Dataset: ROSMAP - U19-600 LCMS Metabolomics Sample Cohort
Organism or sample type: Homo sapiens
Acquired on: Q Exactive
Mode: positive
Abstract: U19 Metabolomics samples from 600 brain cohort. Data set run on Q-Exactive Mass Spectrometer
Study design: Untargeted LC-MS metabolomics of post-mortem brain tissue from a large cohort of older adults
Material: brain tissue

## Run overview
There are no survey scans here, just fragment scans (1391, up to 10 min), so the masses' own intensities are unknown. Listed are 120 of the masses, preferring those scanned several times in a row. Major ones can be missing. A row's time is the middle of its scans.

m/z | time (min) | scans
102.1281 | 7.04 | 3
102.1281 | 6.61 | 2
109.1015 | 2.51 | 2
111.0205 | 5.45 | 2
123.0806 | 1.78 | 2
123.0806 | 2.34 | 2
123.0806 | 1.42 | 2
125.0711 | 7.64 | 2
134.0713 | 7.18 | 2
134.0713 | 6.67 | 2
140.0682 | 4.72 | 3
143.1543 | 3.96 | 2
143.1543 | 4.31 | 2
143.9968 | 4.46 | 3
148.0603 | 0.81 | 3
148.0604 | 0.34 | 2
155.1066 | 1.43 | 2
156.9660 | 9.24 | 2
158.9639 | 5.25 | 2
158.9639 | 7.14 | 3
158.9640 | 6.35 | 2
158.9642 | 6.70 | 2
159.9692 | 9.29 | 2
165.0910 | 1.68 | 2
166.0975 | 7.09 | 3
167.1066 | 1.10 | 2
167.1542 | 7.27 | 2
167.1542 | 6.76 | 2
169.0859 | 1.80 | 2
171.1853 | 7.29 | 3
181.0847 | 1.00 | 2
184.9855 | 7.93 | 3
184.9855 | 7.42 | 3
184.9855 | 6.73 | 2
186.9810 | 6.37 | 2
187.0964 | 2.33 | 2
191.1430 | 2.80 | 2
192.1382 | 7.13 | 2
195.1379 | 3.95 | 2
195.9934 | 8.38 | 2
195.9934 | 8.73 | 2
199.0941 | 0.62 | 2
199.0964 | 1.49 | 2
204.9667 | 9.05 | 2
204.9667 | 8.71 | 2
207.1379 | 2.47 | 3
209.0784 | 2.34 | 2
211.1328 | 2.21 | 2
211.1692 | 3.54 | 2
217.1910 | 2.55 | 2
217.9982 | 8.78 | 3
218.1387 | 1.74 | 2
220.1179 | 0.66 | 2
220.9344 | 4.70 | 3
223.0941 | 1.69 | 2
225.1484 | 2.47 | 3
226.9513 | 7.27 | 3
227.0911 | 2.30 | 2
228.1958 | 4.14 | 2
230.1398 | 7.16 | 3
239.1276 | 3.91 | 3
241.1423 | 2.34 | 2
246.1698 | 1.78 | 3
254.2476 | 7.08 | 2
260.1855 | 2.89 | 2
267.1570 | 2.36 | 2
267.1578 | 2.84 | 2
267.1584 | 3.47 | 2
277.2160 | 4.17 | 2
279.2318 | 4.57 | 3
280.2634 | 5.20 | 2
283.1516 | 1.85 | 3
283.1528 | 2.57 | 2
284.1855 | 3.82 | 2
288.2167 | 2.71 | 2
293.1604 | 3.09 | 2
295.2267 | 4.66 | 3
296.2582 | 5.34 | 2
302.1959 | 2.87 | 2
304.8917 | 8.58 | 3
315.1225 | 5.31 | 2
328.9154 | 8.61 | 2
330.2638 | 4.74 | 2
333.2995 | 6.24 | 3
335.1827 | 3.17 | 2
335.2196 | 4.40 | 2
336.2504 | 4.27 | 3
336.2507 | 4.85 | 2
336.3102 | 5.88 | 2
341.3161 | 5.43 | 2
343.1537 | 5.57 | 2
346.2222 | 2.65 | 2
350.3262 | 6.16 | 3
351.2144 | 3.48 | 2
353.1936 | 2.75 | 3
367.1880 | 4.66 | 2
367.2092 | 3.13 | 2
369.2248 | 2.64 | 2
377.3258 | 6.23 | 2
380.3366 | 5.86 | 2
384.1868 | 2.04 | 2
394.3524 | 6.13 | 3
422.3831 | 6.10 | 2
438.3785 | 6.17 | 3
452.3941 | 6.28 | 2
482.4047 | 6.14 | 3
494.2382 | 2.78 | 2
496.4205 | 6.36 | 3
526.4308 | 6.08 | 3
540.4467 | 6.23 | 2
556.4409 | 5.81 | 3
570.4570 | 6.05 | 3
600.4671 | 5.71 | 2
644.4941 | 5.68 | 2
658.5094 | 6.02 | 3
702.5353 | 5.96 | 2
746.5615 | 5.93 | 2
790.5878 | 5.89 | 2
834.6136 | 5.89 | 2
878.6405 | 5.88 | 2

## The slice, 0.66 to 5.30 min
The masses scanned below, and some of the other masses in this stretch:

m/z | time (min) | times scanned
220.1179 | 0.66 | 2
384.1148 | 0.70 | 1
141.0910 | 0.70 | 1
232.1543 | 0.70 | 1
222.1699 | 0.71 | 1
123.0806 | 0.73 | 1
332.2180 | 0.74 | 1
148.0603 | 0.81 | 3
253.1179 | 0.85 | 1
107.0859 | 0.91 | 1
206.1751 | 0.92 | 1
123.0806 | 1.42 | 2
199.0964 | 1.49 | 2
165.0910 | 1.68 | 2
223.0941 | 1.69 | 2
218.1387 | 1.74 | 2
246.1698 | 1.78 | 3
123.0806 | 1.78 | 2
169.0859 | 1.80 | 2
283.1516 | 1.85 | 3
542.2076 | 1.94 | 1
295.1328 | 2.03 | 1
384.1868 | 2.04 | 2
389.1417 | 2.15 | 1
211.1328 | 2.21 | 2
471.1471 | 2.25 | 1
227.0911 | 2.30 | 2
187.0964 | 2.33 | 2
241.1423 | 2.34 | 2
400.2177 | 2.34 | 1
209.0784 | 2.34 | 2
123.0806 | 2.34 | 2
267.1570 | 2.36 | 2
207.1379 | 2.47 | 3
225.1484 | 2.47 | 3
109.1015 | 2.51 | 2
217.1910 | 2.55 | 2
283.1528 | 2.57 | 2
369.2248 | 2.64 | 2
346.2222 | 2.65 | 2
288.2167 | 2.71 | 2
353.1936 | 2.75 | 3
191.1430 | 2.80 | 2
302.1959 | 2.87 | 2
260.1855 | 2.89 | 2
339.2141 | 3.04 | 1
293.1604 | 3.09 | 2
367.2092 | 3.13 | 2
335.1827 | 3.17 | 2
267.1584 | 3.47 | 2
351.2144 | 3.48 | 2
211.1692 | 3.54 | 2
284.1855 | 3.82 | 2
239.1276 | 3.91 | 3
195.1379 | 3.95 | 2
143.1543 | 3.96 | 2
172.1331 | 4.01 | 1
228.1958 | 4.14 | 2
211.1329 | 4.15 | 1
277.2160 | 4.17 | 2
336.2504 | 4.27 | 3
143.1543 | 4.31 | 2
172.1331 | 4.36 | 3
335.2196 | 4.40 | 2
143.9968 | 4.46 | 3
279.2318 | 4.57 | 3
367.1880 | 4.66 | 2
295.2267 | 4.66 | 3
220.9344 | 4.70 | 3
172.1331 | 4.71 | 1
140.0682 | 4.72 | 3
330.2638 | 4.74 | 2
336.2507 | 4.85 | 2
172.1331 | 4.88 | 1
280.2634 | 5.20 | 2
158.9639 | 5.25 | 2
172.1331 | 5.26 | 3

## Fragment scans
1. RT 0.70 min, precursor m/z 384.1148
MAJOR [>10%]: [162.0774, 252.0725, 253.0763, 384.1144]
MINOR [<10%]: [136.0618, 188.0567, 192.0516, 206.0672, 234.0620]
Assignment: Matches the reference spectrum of S-N6-succinyladenosine. Formula C14H17N5O8, ion [M+H]+, structure C(O)C1OC(n2cnc3c(NC(CC(=O)O)C(=O)O)ncnc32)C(O)C1O. A positional isomer or stereoisomer could give the same spectrum. Belongs to Nucleosides, nucleotides, and analogues > Purine nucleosides.
Fragment ions:
m/z 384.1144 C14H18N5O8+ precursor
m/z 136.0618 C5H6N5+ protonated adenine

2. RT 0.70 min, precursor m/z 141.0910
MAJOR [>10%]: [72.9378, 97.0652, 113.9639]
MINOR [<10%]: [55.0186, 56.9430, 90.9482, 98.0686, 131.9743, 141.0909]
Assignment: The ion is C8H13O2+. Estimated probability 1.00.
Fragment ions:
m/z 141.0909 C8H13O2+ precursor
m/z 97.0652 C6H9O+ (C2H4O lost)
m/z 55.0186 C3H3O+ (C5H10O lost)
Ranked candidates for C8H12O2 [M+H]+:
ethenyl hex-2-enoate, C=COC(=O)C=CCCC, p=23%
6-ethenoxyhex-1-en-3-one, C=COCCCC(=O)C=C, p=7%
CCCC=CC(=O)CC=O (in silico), p=5%
5-oxooct-6-enal, CC=CC(=O)CCCC=O, p=4%
ethenyl 4-methylpent-2-enoate, C=COC(=O)C=CC(C)C, p=4%
none of these, p=57%

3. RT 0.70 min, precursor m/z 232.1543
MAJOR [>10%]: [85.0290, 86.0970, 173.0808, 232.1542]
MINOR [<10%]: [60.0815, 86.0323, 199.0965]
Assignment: Lipid: CAR 4:0 (C11H21NO4, [M+H]+).
Fragment ions:
m/z 232.1542 C11H22NO4+ precursor
m/z 173.0808 C8H13O4+ (C3H9N lost)
m/z 86.0970 C5H12N+ (C6H10O4 lost)
m/z 85.0290 C4H5O2+ (C7H17NO2 lost)
m/z 60.0815 C3H10N+ (C8H12O4 lost)

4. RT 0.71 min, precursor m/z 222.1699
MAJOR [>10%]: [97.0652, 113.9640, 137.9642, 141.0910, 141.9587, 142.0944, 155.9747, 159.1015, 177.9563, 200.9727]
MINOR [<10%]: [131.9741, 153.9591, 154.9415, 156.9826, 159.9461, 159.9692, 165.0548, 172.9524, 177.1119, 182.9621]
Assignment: C10H24NO4+; most likely C10H20O4 as [M+NH4]+. No structure assigned. Estimated probability 0.98.
Fragment ions:
m/z 177.1119 C8H17O4+ (C2H7N lost)
m/z 159.1015 C8H15O3+
m/z 141.0910 C8H13O2+
m/z 97.0652 C6H9O+

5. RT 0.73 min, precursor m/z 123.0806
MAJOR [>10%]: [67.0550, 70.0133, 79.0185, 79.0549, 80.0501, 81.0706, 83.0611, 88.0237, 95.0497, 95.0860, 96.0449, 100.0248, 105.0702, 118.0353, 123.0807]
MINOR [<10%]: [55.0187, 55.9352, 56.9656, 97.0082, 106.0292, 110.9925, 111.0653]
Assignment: C8H11O+; most likely C8H10O as [M+H]+. No structure assigned. Estimated probability 0.93.
Fragment ions:
m/z 123.0807 C8H11O+ precursor
m/z 105.0702 C8H9+ (H2O lost)
m/z 95.0860 C7H11+ (CO lost)
m/z 95.0497 C6H7O+ (C2H4 lost)
m/z 81.0706 C6H9+ (C2H2O lost)
m/z 79.0549 C6H7+ (C2H4O lost)
m/z 79.0185 C5H3O+ (C3H8 lost)
m/z 67.0550 C5H7+ (C3H4O lost)
m/z 55.0187 C3H3O+ (C5H8 lost)

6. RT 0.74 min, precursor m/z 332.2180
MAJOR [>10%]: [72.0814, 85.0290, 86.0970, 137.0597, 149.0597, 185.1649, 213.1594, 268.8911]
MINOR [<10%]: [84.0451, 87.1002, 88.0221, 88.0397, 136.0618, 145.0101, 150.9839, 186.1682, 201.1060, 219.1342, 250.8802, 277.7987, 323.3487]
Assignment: C15H30N3O5+; most likely C15H29N3O5 as [M+H]+. No structure assigned. Estimated probability 0.94.
Fragment ions:
m/z 219.1342 C9H19N2O4+ (C6H11NO lost)
m/z 213.1594 C11H21N2O2+ (C4H9NO3 lost)
m/z 185.1649 C10H21N2O+ (C5H9NO4 lost)
m/z 149.0597 C9H9O2+
m/z 137.0597 C8H9O2+
m/z 88.0397 C3H6NO2+
m/z 86.0970 C5H12N+
m/z 85.0290 C4H5O2+
m/z 84.0451 C4H6NO+
m/z 72.0814 C4H10N+

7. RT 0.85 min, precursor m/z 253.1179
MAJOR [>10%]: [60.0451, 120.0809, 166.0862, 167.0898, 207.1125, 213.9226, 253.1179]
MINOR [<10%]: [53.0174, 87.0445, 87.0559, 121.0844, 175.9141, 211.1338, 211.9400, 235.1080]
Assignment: Ser-phe, NC(CO)C(=O)NC(Cc1ccccc1)C(=O)O or a close isomer (C12H16N2O4, [M+H]+). Estimated probability 0.92. Class: Carboxylic acids and derivatives.
Fragment ions:
m/z 253.1179 C12H17N2O4+ precursor
m/z 235.1080 C12H15N2O3+ (H2O lost)
m/z 207.1125 C11H15N2O2+ (CH2O2 lost)
m/z 166.0862 C9H12NO2+ (C3H5NO2 lost)
m/z 120.0809 C8H10N+ (C4H7NO4 lost)
m/z 87.0559 C3H7N2O+ (C9H10O3 lost)
m/z 87.0445 C4H7O2+ (C8H10N2O2 lost)
m/z 60.0451 C2H6NO+ (C10H11NO3 lost)

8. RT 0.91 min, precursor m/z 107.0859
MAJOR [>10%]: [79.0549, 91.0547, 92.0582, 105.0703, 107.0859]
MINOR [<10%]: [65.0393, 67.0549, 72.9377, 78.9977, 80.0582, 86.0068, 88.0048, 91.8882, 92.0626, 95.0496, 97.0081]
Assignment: The ion is C8H11+. Estimated probability 1.00.
Fragment ions:
m/z 107.0859 C8H11+ precursor
m/z 91.0547 C7H7+ (CH4 lost)
m/z 79.0549 C6H7+ (C2H4 lost)
m/z 67.0549 C5H7+ (C3H4 lost)
m/z 65.0393 C5H5+ (C3H6 lost)
Ranked candidates for C8H12O [M+H-H2O]+:
2,5-dimethylcyclohexa-2,4-dien-1-ol, CC1=CC=C(C)C(O)C1, p=7%
1,5-dimethylcyclohexa-2,4-dien-1-ol, CC1=CC=CC(C)(O)C1, p=6%
1,4-dimethylcyclohexa-2,4-dien-1-ol, CC1=CCC(C)(O)C=C1, p=5%
none of these, p=82%

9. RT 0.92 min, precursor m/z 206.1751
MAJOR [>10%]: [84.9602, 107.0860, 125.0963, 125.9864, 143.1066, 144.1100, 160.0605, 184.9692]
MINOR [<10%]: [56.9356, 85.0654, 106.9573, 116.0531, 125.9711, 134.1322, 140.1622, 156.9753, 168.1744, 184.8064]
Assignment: C10H24NO3+; most likely C10H20O3 as [M+NH4]+. No structure assigned. Estimated probability 0.95.
Fragment ions:
m/z 143.1066 C8H15O2+
m/z 125.0963 C8H13O+
m/z 107.0860 C8H11+
m/z 85.0654 C5H9O+

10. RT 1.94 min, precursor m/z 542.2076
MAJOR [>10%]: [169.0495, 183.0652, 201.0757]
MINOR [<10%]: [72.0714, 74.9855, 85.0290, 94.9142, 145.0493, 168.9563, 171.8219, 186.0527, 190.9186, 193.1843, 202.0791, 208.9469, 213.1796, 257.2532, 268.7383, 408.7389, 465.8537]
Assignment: C21H36NO15+; most likely C21H32O15 as [M+NH4]+. No structure assigned. Estimated probability 0.97. Class: Organooxygen compounds.
Fragment ions:
m/z 201.0757 C9H13O5+
m/z 183.0652 C9H11O4+
m/z 169.0495 C8H9O4+
m/z 85.0290 C4H5O2+
Ranked candidates for C21H32O15 [M+NH4]+:
COc1cc(OC2OC(CO)C(O)C(O)C2O)c(OC)c(OC)c1OC1OC(CO)C(O)C(O)C1O (in silico), p=13%
COc1cc(OC)c(OC2OC(CO)C(O)C(O)C2O)c(OC)c1OC1OC(CO)C(O)C(O)C1O (in silico), p=3%
none of these, p=84%

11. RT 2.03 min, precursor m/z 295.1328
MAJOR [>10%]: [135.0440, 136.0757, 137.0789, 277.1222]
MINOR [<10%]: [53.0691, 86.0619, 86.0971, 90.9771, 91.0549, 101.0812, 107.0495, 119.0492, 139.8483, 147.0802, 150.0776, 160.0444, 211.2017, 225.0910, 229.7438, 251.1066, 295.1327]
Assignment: The ion is C19H19O3+. This scan alone may not settle the call. Some main peaks are unassigned, so the spectrum may be mixed.

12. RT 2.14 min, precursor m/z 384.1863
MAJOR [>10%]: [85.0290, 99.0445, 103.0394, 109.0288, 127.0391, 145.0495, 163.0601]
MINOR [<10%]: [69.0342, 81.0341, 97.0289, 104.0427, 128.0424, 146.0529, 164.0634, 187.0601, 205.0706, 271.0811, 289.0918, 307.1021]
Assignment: C15H30NO10+; most likely C15H26O10 as [M+NH4]+. No structure assigned. Estimated probability 1.00.
Fragment ions:
m/z 307.1021 C12H19O9+
m/z 271.0811 C12H15O7+
m/z 187.0601 C8H11O5+
m/z 163.0601 C6H11O5+
m/z 145.0495 C6H9O4+
m/z 127.0391 C6H7O3+
m/z 109.0288 C6H5O2+
m/z 103.0394 C4H7O3+
m/z 99.0445 C5H7O2+
m/z 97.0289 C5H5O2+
m/z 85.0290 C4H5O2+
m/z 69.0342 C4H5O+
Ranked candidates for C15H26O10 [M+NH4]+:
CC(C)OC1OC(COC(=O)CC(C)(O)CC(=O)O)C(O)C(O)C1O, p=22%
CC(C)OC1OC(CO)C(OC(=O)CC(C)(O)CC(=O)O)C(O)C1O, p=13%
none of these, p=65%

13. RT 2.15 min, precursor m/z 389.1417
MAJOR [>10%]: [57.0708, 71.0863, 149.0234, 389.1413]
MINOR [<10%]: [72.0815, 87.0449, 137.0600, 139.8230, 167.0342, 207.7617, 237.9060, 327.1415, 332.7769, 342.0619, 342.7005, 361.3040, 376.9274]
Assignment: C15H26NaO10+; most likely C15H26O10 as [M+Na]+. No structure assigned. Estimated probability 0.93. Class: Saccharolipids. This ion alone may not settle the call.
Fragment ions:
m/z 389.1413 C15H26NaO10+ precursor
m/z 327.1415 C14H24NaO7+ (CH2O3 lost)
m/z 167.0342 C8H7O4+
m/z 149.0234 C8H5O3+
m/z 137.0600 C8H9O2+
m/z 87.0449 C4H7O2+
m/z 71.0863 C5H11+
m/z 57.0708 C4H9+

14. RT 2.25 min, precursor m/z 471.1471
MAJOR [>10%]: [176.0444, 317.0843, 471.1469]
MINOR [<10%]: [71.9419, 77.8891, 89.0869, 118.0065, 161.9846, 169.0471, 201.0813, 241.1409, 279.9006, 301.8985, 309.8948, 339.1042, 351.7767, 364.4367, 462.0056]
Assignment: C19H28NaO12+; most likely C19H28O12 as [M+Na]+. No structure assigned.

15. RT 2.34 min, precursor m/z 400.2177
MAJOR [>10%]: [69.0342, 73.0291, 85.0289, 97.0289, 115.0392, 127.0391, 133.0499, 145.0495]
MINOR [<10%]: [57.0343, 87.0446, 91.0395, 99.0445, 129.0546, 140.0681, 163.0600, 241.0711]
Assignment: C16H34NO10+; most likely C16H30O10 as [M+NH4]+. No structure assigned. Estimated probability 0.98. Class: Fatty Acyls.
Fragment ions:
m/z 163.0600 C6H11O5+
m/z 145.0495 C6H9O4+
m/z 133.0499 C5H9O4+
m/z 129.0546 C6H9O3+
m/z 127.0391 C6H7O3+
m/z 115.0392 C5H7O3+
m/z 99.0445 C5H7O2+
m/z 97.0289 C5H5O2+
m/z 91.0395 C3H7O3+
m/z 87.0446 C4H7O2+
m/z 85.0289 C4H5O2+
m/z 73.0291 C3H5O2+
m/z 69.0342 C4H5O+
m/z 57.0343 C3H5O+
Ranked candidates for C16H30O10 [M+NH4]+:
CC(C)CCOC1OC(COC2OCC(O)C(O)C2O)C(O)C(O)C1O, p=10%
CCCCCOC1OC(COC2OCC(O)C(O)C2O)C(O)C(O)C1O (in silico), p=8%
none of these, p=82%

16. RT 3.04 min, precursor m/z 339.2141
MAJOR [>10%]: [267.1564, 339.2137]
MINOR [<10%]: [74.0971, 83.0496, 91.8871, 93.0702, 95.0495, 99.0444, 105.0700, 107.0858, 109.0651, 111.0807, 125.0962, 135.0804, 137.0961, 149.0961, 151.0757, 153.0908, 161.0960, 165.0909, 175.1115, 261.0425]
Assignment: Low-mass fragments fit 137.0961 C9H13O+, 135.0804 C9H11O+, 125.0962 C8H13O+, 111.0807 C7H11O+, 109.0651 C7H9O+, 107.0858 C8H11+, 105.0700 C8H9+, 99.0444 C5H7O2+, 95.0495 C6H7O+, 93.0702 C7H9+, 83.0496 C5H7O+.

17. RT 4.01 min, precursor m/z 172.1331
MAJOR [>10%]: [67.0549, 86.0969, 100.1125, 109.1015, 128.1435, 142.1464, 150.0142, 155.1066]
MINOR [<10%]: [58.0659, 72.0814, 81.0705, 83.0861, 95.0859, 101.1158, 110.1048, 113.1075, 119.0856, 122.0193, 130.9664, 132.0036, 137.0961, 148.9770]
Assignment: The ion is C9H18NO2+. Estimated probability 1.00.
Fragment ions:
m/z 155.1066 C9H15O2+ (NH3 lost)
m/z 137.0961 C9H13O+ (H2O + NH3 lost)
m/z 119.0856 C9H11+ (2 H2O + NH3 lost)
m/z 109.1015 C8H13+ (CH5NO2 lost)
m/z 95.0859 C7H11+ (C2H7NO2 lost)
m/z 83.0861 C6H11+ (C3H7NO2 lost)
m/z 81.0705 C6H9+ (C3H9NO2 lost)
m/z 67.0549 C5H7+ (C4H11NO2 lost)

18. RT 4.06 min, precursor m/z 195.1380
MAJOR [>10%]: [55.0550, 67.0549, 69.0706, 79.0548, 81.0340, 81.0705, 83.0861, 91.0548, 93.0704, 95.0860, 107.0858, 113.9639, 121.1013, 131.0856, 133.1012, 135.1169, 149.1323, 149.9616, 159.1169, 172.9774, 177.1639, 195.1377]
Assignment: The ion is C12H19O2+. Estimated probability 1.00.
Fragment ions:
m/z 195.1377 C12H19O2+ precursor
m/z 159.1169 C12H15+ (2 H2O lost)
m/z 149.1323 C11H17+ (CH2O2 lost)
m/z 135.1169 C10H15+ (C2H4O2 lost)
m/z 133.1012 C10H13+ (C2H6O2 lost)
m/z 131.0856 C10H11+
m/z 121.1013 C9H13+ (C3H6O2 lost)
m/z 107.0858 C8H11+ (C4H8O2 lost)
m/z 95.0860 C7H11+ (C5H8O2 lost)
m/z 93.0704 C7H9+ (C5H10O2 lost)
m/z 91.0548 C7H7+ (C5H12O2 lost)
m/z 83.0861 C6H11+ (C6H8O2 lost)
m/z 81.0705 C6H9+ (C6H10O2 lost)
m/z 81.0340 C5H5O+ (C7H14O lost)
m/z 79.0548 C6H7+ (C6H12O2 lost)
m/z 69.0706 C5H9+ (C7H10O2 lost)
m/z 67.0549 C5H7+ (C7H12O2 lost)
m/z 55.0550 C4H7+ (C8H12O2 lost)

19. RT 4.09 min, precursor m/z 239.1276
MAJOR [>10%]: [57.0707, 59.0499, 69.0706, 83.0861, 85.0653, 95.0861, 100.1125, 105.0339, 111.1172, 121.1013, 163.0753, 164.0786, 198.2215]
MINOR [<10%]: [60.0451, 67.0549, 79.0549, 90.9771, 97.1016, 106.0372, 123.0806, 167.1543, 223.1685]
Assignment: C13H19O4+; most likely C13H18O4 as [M+H]+. No structure assigned. Estimated probability 0.95. Class: Benzene and substituted derivatives.
Fragment ions:
m/z 163.0753 C10H11O2+ (C3H8O2 lost)
m/z 123.0806 C8H11O+ (C5H8O3 lost)
m/z 121.1013 C9H13+ (C4H6O4 lost)
m/z 111.1172 C8H15+ (C5H4O4 lost)
m/z 105.0339 C7H5O+ (C6H14O3 lost)
m/z 97.1016 C7H13+ (C6H6O4 lost)
m/z 95.0861 C7H11+ (C6H8O4 lost)
m/z 85.0653 C5H9O+ (C8H10O3 lost)
m/z 83.0861 C6H11+ (C7H8O4 lost)
m/z 79.0549 C6H7+ (C7H12O4 lost)
m/z 69.0706 C5H9+ (C8H10O4 lost)
m/z 67.0549 C5H7+ (C8H12O4 lost)
m/z 59.0499 C3H7O+ (C10H12O3 lost)
m/z 57.0707 C4H9+ (C9H10O4 lost)

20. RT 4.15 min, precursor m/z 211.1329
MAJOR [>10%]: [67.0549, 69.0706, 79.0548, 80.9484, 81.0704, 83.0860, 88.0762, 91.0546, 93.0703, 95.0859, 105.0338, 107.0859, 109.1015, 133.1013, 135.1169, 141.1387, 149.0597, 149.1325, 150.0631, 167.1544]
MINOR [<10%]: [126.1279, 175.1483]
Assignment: The ion is C12H19O3+. Estimated probability 1.00.
Fragment ions:
m/z 149.1325 C11H17+ (CH2O3 lost)
m/z 149.0597 C9H9O2+
m/z 135.1169 C10H15+ (C2H4O3 lost)
m/z 133.1013 C10H13+ (C2H6O3 lost)
m/z 109.1015 C8H13+ (C4H6O3 lost)
m/z 107.0859 C8H11+ (C4H8O3 lost)
m/z 105.0338 C7H5O+
m/z 95.0859 C7H11+ (C5H8O3 lost)
m/z 93.0703 C7H9+ (C5H10O3 lost)
m/z 91.0546 C7H7+ (C5H12O3 lost)
m/z 83.0860 C6H11+ (C6H8O3 lost)
m/z 81.0704 C6H9+ (C6H10O3 lost)
m/z 79.0548 C6H7+ (C6H12O3 lost)
m/z 69.0706 C5H9+ (C7H10O3 lost)
m/z 67.0549 C5H7+ (C7H12O3 lost)

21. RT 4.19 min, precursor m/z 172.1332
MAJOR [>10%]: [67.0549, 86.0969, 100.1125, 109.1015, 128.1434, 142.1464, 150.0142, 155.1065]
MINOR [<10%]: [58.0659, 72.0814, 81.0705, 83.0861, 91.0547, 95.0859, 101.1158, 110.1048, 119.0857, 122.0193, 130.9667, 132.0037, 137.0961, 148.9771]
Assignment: The ion is C9H18NO2+. Estimated probability 1.00.
Fragment ions:
m/z 155.1065 C9H15O2+ (NH3 lost)
m/z 137.0961 C9H13O+ (H2O + NH3 lost)
m/z 119.0857 C9H11+ (2 H2O + NH3 lost)
m/z 109.1015 C8H13+ (CH5NO2 lost)
m/z 95.0859 C7H11+ (C2H7NO2 lost)
m/z 83.0861 C6H11+ (C3H7NO2 lost)
m/z 81.0705 C6H9+ (C3H9NO2 lost)
m/z 67.0549 C5H7+ (C4H11NO2 lost)

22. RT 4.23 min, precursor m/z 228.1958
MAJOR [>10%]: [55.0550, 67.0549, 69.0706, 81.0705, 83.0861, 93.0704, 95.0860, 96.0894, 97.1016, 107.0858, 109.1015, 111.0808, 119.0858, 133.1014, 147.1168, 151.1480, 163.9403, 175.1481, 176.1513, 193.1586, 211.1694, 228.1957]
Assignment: The ion is C13H26NO2+. Estimated probability 1.00. Class: Fatty Acyls.
Fragment ions:
m/z 228.1957 C13H26NO2+ precursor
m/z 211.1694 C13H23O2+ (NH3 lost)
m/z 193.1586 C13H21O+ (H2O + NH3 lost)
m/z 175.1481 C13H19+ (2 H2O + NH3 lost)
m/z 151.1480 C11H19+ (C2H7NO2 lost)
m/z 147.1168 C11H15+
m/z 133.1014 C10H13+
m/z 119.0858 C9H11+
m/z 111.0808 C7H11O+ (C6H15NO lost)
m/z 109.1015 C8H13+ (C5H13NO2 lost)
m/z 107.0858 C8H11+
m/z 97.1016 C7H13+ (C6H13NO2 lost)
m/z 95.0860 C7H11+ (C6H15NO2 lost)
m/z 93.0704 C7H9+
m/z 83.0861 C6H11+ (C7H15NO2 lost)
m/z 81.0705 C6H9+ (C7H17NO2 lost)
m/z 69.0706 C5H9+ (C8H17NO2 lost)
m/z 67.0549 C5H7+ (C8H19NO2 lost)
m/z 55.0550 C4H7+ (C9H19NO2 lost)

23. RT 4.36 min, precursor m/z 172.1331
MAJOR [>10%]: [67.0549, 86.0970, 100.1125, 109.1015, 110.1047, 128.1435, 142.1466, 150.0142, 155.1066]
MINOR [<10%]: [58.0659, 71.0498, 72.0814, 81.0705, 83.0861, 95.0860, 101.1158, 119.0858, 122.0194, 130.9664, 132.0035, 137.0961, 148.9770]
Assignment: The ion is C9H18NO2+. Estimated probability 1.00.
Fragment ions:
m/z 155.1066 C9H15O2+ (NH3 lost)
m/z 137.0961 C9H13O+ (H2O + NH3 lost)
m/z 119.0858 C9H11+ (2 H2O + NH3 lost)
m/z 109.1015 C8H13+ (CH5NO2 lost)
m/z 95.0860 C7H11+ (C2H7NO2 lost)
m/z 83.0861 C6H11+ (C3H7NO2 lost)
m/z 81.0705 C6H9+ (C3H9NO2 lost)
m/z 71.0498 C4H7O+ (C5H11NO lost)
m/z 67.0549 C5H7+ (C4H11NO2 lost)

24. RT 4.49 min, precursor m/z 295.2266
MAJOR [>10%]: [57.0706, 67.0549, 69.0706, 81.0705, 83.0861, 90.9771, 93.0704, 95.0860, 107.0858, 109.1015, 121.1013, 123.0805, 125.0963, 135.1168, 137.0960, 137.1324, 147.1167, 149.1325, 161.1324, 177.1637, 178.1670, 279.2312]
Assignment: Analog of S-Methoprene (COC(C)(C)CCCC(C)C=CC=C(C)CC(=O)OC(C)C); mass difference -16.0313, -CH4. 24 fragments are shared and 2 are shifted. Likely C18H30O3, observed as [M+H]+. The formula is firmer than the structure.
Fragment ions:
m/z 177.1637 C13H21+ (C5H10O3 lost)
m/z 161.1324 C12H17+ (C6H14O3 lost)
m/z 149.1325 C11H17+ (C7H14O3 lost)
m/z 137.1324 C10H17+ (C8H14O3 lost)
m/z 137.0960 C9H13O+ (C9H18O2 lost)
m/z 135.1168 C10H15+ (C8H16O3 lost)
m/z 123.0805 C8H11O+ (C10H20O2 lost)
m/z 121.1013 C9H13+ (C9H18O3 lost)
m/z 109.1015 C8H13+ (C10H18O3 lost)
m/z 107.0858 C8H11+ (C10H20O3 lost)
m/z 95.0860 C7H11+
m/z 93.0704 C7H9+
m/z 83.0861 C6H11+
m/z 81.0705 C6H9+
m/z 69.0706 C5H9+
m/z 67.0549 C5H7+
m/z 57.0706 C4H9+

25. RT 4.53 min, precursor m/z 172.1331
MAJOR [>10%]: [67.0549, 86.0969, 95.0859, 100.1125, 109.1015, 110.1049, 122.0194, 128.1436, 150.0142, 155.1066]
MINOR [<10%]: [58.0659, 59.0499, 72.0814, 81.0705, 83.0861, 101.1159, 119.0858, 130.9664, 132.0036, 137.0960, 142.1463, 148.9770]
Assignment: The ion is C9H18NO2+. Estimated probability 1.00.
Fragment ions:
m/z 155.1066 C9H15O2+ (NH3 lost)
m/z 137.0960 C9H13O+ (H2O + NH3 lost)
m/z 119.0858 C9H11+ (2 H2O + NH3 lost)
m/z 109.1015 C8H13+ (CH5NO2 lost)
m/z 95.0859 C7H11+ (C2H7NO2 lost)
m/z 83.0861 C6H11+ (C3H7NO2 lost)
m/z 81.0705 C6H9+ (C3H9NO2 lost)
m/z 67.0549 C5H7+ (C4H11NO2 lost)
m/z 59.0499 C3H7O+ (C6H11NO lost)

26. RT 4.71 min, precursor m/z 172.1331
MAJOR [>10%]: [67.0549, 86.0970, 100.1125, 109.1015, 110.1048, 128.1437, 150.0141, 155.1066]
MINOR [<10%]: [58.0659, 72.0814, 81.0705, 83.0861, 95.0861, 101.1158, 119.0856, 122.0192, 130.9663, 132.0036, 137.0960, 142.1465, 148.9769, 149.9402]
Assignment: The ion is C9H18NO2+. Estimated probability 1.00.
Fragment ions:
m/z 155.1066 C9H15O2+ (NH3 lost)
m/z 137.0960 C9H13O+ (H2O + NH3 lost)
m/z 119.0856 C9H11+ (2 H2O + NH3 lost)
m/z 109.1015 C8H13+ (CH5NO2 lost)
m/z 95.0861 C7H11+ (C2H7NO2 lost)
m/z 83.0861 C6H11+ (C3H7NO2 lost)
m/z 81.0705 C6H9+ (C3H9NO2 lost)
m/z 67.0549 C5H7+ (C4H11NO2 lost)

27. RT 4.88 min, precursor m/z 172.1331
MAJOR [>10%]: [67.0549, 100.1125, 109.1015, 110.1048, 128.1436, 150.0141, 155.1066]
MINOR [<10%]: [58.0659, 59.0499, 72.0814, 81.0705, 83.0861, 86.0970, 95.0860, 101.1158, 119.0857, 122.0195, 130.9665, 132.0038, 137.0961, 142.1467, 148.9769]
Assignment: The ion is C9H18NO2+. Estimated probability 1.00.
Fragment ions:
m/z 155.1066 C9H15O2+ (NH3 lost)
m/z 137.0961 C9H13O+ (H2O + NH3 lost)
m/z 119.0857 C9H11+ (2 H2O + NH3 lost)
m/z 109.1015 C8H13+ (CH5NO2 lost)
m/z 95.0860 C7H11+ (C2H7NO2 lost)
m/z 83.0861 C6H11+ (C3H7NO2 lost)
m/z 81.0705 C6H9+ (C3H9NO2 lost)
m/z 67.0549 C5H7+ (C4H11NO2 lost)
m/z 59.0499 C3H7O+ (C6H11NO lost)

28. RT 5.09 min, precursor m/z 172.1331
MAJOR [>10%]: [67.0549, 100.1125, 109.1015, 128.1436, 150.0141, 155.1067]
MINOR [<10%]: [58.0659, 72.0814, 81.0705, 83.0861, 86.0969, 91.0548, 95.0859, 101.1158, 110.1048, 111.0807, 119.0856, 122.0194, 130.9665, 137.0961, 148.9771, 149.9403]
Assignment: The ion is C9H18NO2+. Estimated probability 1.00.
Fragment ions:
m/z 155.1067 C9H15O2+ (NH3 lost)
m/z 137.0961 C9H13O+ (H2O + NH3 lost)
m/z 119.0856 C9H11+ (2 H2O + NH3 lost)
m/z 111.0807 C7H11O+ (C2H7NO lost)
m/z 109.1015 C8H13+ (CH5NO2 lost)
m/z 95.0859 C7H11+ (C2H7NO2 lost)
m/z 83.0861 C6H11+ (C3H7NO2 lost)
m/z 81.0705 C6H9+ (C3H9NO2 lost)
m/z 67.0549 C5H7+ (C4H11NO2 lost)

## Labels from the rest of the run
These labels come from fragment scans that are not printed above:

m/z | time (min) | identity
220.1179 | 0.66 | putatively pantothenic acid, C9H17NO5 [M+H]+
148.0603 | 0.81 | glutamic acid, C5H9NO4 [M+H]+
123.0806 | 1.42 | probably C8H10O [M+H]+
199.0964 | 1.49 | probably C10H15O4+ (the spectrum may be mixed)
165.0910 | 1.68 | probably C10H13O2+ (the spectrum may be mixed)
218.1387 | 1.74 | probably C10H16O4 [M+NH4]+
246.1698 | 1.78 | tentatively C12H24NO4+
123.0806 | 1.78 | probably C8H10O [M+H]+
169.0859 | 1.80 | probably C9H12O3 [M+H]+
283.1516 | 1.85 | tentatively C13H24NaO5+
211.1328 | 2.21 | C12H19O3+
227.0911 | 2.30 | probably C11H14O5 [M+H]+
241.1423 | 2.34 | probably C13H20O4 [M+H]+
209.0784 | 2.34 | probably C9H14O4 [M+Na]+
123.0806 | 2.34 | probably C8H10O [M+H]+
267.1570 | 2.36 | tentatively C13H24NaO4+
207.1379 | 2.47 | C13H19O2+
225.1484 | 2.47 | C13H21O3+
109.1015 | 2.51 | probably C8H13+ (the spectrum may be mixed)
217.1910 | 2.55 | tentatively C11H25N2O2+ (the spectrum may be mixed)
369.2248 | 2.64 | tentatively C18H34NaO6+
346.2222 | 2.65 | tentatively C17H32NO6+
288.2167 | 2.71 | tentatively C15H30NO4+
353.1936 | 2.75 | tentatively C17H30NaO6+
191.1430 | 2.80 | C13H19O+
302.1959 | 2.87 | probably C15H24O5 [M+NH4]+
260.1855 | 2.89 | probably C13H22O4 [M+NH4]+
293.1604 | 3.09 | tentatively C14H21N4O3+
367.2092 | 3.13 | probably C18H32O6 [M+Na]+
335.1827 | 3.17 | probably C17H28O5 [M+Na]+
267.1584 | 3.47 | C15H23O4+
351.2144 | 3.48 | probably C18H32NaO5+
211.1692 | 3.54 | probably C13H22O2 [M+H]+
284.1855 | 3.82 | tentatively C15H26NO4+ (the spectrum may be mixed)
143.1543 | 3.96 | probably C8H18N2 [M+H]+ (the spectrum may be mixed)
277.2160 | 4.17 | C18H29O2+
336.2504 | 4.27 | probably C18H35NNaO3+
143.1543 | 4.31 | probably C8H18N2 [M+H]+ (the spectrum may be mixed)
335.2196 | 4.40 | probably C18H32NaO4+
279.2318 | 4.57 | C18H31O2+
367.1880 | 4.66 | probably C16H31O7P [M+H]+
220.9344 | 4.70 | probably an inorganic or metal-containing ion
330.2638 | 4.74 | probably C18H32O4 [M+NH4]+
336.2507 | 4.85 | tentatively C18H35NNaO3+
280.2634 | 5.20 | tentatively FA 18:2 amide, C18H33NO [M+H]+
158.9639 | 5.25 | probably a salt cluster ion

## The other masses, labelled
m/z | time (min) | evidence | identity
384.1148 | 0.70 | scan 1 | putatively S-N6-succinyladenosine, C14H17N5O8 [M+H]+
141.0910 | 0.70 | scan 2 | C8H13O2+
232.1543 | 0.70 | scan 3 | CAR 4:0, C11H21NO4 [M+H]+
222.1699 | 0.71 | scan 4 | probably C10H20O4 [M+NH4]+
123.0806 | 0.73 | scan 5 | probably C8H10O [M+H]+
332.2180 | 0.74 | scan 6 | probably C15H29N3O5 [M+H]+
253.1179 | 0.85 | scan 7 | Ser-phe or an isomer, C12H16N2O4 [M+H]+
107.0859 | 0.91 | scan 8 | C8H11+
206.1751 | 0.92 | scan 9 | probably C10H20O3 [M+NH4]+
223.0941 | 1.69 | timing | probably [M+Na]+ of the molecule that gives 218.1387 (C10H16O4)
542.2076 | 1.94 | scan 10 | probably C21H32O15 [M+NH4]+
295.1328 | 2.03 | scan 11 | probably C19H19O3+ (the spectrum may be mixed)
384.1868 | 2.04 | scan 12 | probably C15H26O10 [M+NH4]+
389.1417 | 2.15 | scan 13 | probably C15H26O10 [M+Na]+
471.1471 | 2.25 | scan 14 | probably C19H28O12 [M+Na]+
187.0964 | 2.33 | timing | probably [M+H]+ of the molecule that gives 209.0784 (C9H14O4)
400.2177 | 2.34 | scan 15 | probably C16H30O10 [M+NH4]+
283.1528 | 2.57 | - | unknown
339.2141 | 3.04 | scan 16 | unknown
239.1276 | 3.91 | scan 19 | probably C13H18O4 [M+H]+
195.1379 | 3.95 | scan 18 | C12H19O2+
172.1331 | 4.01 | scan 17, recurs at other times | C9H18NO2+ (perhaps background, or a peak's tail)
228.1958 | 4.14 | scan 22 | C13H26NO2+
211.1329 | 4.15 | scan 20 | C12H19O3+
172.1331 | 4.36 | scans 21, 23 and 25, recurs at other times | C9H18NO2+ (perhaps background, or a peak's tail)
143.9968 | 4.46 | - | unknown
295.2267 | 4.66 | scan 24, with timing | probably [M+H-H2O]+ of the molecule that gives 330.2638 (C18H32O4)
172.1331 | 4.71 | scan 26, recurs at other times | C9H18NO2+ (perhaps background, or a peak's tail)
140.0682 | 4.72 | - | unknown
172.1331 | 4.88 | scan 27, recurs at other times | C9H18NO2+ (perhaps background, or a peak's tail)
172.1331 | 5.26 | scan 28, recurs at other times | C9H18NO2+ (perhaps background, or a peak's tail)

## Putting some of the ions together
- At 1.74 min, 2 masses probably come from one molecule, C10H16O4: 218.1387 [M+NH4]+ and 223.0941 [M+Na]+.
- At 2.34 min, 2 masses probably come from one molecule, C9H14O4: 209.0784 [M+Na]+ and 187.0964 [M+H]+.
- At 4.74 min, 2 masses probably come from one molecule, C18H32O4: 330.2638 [M+NH4]+ and 295.2267 [M+H-H2O]+.